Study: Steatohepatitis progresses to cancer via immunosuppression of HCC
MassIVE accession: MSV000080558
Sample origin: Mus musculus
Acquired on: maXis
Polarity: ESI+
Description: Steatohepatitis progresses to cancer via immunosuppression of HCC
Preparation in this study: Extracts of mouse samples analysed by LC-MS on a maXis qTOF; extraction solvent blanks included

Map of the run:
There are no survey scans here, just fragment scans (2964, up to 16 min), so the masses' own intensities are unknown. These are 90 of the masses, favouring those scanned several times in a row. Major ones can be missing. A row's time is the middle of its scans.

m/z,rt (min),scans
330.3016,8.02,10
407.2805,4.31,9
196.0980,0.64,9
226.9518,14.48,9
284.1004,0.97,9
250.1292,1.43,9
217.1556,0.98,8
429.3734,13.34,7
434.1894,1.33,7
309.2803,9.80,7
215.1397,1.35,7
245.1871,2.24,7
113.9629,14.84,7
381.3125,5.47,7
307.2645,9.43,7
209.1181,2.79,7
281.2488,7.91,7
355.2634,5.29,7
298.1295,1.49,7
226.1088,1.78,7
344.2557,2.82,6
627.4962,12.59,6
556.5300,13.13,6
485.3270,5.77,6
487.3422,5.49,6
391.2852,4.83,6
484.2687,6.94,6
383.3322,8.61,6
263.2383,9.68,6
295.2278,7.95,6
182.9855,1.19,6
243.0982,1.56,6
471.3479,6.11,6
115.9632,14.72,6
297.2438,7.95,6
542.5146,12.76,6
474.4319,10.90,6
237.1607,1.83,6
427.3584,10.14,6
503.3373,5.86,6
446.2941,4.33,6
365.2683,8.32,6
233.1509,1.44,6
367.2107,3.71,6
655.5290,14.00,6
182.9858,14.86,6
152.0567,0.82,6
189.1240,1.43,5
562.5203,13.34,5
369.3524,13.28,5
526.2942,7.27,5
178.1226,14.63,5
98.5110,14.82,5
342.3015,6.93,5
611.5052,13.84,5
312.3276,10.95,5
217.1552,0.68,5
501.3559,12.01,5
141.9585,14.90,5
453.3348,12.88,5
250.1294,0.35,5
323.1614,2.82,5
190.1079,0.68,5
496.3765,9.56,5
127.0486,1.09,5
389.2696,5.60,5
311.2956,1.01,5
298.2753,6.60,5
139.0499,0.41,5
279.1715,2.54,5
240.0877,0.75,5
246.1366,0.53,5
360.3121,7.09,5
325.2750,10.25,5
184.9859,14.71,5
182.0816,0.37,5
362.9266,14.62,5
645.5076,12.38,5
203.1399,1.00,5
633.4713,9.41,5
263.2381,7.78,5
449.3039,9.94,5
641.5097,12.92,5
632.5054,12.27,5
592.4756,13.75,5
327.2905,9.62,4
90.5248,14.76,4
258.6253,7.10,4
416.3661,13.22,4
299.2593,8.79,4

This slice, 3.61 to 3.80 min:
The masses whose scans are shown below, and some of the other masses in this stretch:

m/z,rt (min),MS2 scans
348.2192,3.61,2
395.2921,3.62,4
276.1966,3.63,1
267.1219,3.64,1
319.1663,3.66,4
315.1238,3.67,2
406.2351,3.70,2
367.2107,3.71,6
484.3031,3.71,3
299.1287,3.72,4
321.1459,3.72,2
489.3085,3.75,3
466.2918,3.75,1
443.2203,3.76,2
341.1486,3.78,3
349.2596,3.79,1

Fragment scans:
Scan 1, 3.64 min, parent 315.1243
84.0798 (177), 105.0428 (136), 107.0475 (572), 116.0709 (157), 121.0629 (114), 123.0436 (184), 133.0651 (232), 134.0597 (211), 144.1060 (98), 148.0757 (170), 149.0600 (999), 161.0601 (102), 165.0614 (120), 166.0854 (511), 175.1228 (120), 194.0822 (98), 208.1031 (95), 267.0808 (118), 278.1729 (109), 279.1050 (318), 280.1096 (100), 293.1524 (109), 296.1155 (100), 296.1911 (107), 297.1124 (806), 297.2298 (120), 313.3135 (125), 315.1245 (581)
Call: Mass differences fit H2O to 297.1124.

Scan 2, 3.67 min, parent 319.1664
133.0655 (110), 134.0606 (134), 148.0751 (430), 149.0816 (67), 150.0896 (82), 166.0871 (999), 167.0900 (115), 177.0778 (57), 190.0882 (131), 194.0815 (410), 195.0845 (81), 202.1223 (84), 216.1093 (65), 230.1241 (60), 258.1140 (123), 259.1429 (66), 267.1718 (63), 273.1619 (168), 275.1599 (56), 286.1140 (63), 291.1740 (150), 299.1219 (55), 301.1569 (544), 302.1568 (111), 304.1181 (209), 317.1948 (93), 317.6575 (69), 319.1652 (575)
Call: Ion C17H23N2O4+, likely [M+H]+ of C17H22N2O4; structure open. This scan alone may not settle the call.
Candidates for C17H22N2O4 [M+H]+, with the chance of each:
- 17% CCc1c(Cc2[nH]c(C(=O)O)c(C)c2CC)[nH]c(C(=O)O)c1C
- 83% none of these
Annotated peaks:
- m/z 133.0655 C9H9O+
- m/z 134.0606 C8H8NO+
- m/z 148.0751 C9H10NO+
- m/z 149.0816 C6H13O4+
- m/z 166.0871 C9H12NO2+
- m/z 194.0815 C10H12NO3+
- m/z 202.1223 C13H16NO+
- m/z 259.1429 C15H19N2O2+
- m/z 319.1652 C17H23N2O4+ precursor

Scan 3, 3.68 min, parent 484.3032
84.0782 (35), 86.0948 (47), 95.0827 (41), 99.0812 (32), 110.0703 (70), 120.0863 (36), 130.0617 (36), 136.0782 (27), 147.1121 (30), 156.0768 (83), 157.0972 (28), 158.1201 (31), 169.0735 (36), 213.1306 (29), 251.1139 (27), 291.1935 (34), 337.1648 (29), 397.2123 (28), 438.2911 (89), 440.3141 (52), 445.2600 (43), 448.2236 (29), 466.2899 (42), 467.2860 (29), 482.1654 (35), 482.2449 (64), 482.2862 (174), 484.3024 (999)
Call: Mass differences fit H2O to 466.2899. Low-mass fragments fit 157.0972 C7H13N2O2+, 147.1121 C6H15N2O2+, 99.0812 C6H11O+.

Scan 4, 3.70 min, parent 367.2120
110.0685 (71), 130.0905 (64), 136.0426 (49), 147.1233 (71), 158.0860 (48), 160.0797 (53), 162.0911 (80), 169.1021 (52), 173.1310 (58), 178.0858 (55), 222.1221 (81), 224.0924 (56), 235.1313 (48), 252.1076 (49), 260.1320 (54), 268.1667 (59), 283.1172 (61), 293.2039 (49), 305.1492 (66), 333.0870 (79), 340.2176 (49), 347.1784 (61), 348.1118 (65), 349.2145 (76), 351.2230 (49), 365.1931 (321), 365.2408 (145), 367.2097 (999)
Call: Ion formula probably C20H31O6+. This scan alone may not settle the call.

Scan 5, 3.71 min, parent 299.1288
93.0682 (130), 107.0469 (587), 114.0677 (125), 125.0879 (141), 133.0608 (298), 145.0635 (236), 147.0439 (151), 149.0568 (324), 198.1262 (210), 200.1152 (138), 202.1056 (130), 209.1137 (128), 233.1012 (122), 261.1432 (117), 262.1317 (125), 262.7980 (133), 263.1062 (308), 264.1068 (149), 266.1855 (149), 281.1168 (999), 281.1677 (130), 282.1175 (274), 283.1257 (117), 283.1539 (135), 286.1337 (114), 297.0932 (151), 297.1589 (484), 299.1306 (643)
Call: Mass differences fit H2O to 281.1168, 2 H2O to 263.1062.

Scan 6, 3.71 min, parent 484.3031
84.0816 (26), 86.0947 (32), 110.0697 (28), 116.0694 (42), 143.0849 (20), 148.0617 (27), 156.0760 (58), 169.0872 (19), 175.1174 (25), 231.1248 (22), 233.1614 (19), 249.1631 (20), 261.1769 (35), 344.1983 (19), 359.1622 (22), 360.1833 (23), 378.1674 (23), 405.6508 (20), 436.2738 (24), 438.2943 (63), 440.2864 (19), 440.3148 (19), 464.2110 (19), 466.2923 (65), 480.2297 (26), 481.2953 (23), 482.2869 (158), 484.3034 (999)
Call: Mass differences fit H2O to 466.2923. Low-mass fragments fit 156.0760 C6H10N3O2+, 148.0617 C6H6N5+, 143.0849 C11H11+, 84.0816 C5H10N+.

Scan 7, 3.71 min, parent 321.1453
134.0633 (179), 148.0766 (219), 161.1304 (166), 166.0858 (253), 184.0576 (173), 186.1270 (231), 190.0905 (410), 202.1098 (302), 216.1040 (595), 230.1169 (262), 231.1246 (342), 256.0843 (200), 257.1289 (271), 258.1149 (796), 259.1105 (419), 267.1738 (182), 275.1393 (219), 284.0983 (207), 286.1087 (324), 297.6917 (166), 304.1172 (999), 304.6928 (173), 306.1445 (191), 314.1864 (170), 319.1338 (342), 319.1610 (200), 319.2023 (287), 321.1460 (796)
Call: Ion formula C16H21N2O5+; adduct and structure open.

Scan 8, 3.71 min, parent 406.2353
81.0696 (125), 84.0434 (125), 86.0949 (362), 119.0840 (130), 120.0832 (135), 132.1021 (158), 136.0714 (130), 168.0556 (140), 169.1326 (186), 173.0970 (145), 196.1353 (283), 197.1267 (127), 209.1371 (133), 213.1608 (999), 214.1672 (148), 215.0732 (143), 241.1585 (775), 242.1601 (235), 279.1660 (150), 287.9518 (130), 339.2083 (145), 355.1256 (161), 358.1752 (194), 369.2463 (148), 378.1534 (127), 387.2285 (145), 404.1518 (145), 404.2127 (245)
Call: Ion C21H32N3O5+, likely [M+H]+ of C21H31N3O5; structure open.

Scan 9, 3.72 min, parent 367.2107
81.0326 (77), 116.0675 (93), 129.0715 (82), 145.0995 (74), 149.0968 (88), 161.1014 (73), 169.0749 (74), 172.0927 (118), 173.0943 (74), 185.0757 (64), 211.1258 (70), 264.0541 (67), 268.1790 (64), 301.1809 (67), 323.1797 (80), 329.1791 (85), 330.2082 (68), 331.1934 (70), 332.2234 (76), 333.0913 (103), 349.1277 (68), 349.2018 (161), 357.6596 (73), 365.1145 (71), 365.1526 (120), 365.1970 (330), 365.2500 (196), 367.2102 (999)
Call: Ion formula probably C20H31O6+. This scan alone may not settle the call.

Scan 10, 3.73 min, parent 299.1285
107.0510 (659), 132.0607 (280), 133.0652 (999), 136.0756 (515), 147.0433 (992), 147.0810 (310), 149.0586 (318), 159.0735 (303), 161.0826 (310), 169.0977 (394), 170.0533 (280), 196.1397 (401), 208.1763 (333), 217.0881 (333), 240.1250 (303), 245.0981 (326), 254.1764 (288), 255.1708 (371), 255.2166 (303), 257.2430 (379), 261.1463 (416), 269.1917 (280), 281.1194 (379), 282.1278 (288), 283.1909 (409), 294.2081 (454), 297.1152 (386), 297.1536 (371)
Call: Tentatively Enterolactone, O=C1OCC(Cc2cccc(O)c2)C1Cc1cccc(O)c1 (C18H18O4, [M+H]+). Much of the strong signal is not assigned to this ion.

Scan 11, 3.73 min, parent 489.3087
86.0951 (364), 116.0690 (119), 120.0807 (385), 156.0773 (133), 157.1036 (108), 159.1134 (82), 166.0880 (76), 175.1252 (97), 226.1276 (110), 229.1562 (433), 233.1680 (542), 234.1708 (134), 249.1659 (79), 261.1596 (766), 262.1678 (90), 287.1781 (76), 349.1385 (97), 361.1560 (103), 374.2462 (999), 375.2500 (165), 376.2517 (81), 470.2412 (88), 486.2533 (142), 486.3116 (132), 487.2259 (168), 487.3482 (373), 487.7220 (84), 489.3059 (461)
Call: Ion C26H41N4O5+, likely [M+H]+ of C26H40N4O5; structure open.
Annotated peaks:
- m/z 120.0807 C8H10N+
- m/z 156.0773 C6H10N3O2+
- m/z 159.1134 C7H15N2O2+
- m/z 229.1562 C14H19N3+•
- m/z 261.1596 C15H21N2O2+
- m/z 489.3059 C26H41N4O5+ precursor

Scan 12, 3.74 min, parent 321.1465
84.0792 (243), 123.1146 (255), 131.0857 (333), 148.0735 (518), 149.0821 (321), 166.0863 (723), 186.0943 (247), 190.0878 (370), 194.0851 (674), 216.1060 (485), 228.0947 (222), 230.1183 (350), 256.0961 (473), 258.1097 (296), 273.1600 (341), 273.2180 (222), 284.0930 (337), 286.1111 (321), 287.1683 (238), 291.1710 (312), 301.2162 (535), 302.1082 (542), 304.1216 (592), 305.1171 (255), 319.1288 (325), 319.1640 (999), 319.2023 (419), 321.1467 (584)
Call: Low-mass fragments fit 149.0821 C7H9N4+, 131.0857 C10H11+.

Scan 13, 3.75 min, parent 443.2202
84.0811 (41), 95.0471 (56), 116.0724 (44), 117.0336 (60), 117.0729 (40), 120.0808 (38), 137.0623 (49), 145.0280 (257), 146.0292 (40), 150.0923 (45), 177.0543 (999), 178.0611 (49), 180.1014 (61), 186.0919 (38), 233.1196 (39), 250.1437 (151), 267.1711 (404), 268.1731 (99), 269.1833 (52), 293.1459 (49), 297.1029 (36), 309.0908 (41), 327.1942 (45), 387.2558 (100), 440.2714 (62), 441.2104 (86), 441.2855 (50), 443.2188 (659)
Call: Ion formula C24H31N2O6+; adduct and structure open.
Annotated peaks:
- m/z 84.0811 C5H10N+
- m/z 117.0336 C8H5O+
- m/z 145.0280 C9H5O2+
- m/z 150.0923 C9H12NO+
- m/z 177.0543 C10H9O3+
- m/z 180.1014 C10H14NO2+
- m/z 250.1437 C14H20NO3+
- m/z 267.1711 C14H23N2O3+
- m/z 327.1942 C21H27O3+
- m/z 443.2188 C24H31N2O6+ precursor

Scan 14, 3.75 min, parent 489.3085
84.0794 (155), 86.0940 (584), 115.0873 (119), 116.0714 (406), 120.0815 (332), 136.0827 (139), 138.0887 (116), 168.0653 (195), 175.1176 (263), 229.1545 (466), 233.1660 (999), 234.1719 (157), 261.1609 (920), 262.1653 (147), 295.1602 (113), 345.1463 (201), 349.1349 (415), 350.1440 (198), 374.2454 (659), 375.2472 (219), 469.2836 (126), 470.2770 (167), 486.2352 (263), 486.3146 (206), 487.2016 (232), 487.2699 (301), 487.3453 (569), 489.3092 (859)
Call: Ion formula C26H41N4O5+; adduct and structure open.

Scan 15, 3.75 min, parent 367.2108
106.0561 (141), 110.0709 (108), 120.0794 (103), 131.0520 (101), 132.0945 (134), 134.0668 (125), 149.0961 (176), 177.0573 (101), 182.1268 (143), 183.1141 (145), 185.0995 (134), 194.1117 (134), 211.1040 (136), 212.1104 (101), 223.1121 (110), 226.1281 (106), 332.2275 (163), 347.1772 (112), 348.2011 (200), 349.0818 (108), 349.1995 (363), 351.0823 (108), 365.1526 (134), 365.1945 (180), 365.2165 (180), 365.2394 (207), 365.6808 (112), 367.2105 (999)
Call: Mass differences fit H2O to 349.1995. Low-mass fragments fit 149.0961 C10H13O+, 110.0709 C5H8N3+.

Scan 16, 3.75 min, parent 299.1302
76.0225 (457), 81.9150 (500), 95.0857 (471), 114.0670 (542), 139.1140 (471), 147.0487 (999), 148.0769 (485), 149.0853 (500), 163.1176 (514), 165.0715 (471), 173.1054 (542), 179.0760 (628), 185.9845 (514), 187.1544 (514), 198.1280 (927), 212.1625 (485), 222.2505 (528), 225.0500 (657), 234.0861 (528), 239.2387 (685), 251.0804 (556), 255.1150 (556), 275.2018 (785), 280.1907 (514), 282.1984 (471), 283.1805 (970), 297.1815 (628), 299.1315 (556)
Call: Ion formula probably C18H19O4+. This scan alone may not settle the call. Much of the strong signal is not assigned to this ion.

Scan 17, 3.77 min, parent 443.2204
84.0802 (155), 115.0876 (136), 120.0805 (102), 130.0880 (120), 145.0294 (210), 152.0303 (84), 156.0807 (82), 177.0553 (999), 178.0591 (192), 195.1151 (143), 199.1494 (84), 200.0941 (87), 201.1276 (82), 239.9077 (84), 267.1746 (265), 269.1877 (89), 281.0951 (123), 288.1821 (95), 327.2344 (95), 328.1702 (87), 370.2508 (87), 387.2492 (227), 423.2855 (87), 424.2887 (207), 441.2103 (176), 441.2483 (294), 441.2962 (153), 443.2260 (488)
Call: Ion formula probably C24H31N2O6+. This scan alone may not settle the call.

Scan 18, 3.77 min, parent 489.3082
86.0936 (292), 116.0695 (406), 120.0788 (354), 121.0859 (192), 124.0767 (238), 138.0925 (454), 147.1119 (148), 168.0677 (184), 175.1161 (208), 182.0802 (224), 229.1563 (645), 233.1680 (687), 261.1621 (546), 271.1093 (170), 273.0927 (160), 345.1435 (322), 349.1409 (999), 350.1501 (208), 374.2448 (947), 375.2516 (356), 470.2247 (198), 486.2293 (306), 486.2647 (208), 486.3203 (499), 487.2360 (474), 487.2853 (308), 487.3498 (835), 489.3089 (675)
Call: Ion C26H41N4O5+, likely [M+H]+ of C26H40N4O5; structure open.

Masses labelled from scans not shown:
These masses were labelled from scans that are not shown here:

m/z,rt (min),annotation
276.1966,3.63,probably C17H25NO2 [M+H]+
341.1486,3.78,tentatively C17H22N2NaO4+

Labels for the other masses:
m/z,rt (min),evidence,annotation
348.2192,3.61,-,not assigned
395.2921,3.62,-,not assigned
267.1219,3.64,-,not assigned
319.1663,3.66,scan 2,probably C17H22N2O4 [M+H]+
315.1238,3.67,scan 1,not assigned
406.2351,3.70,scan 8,probably C21H31N3O5 [M+H]+
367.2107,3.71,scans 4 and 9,tentatively C20H31O6+
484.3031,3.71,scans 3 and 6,not assigned
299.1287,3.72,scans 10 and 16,"tentatively Enterolactone, C18H18O4 [M+H]+ (the spectrum may be mixed)"
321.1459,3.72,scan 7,probably C16H21N2O5+
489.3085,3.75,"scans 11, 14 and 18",probably C26H40N4O5 [M+H]+
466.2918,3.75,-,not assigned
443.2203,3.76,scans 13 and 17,C24H31N2O6+
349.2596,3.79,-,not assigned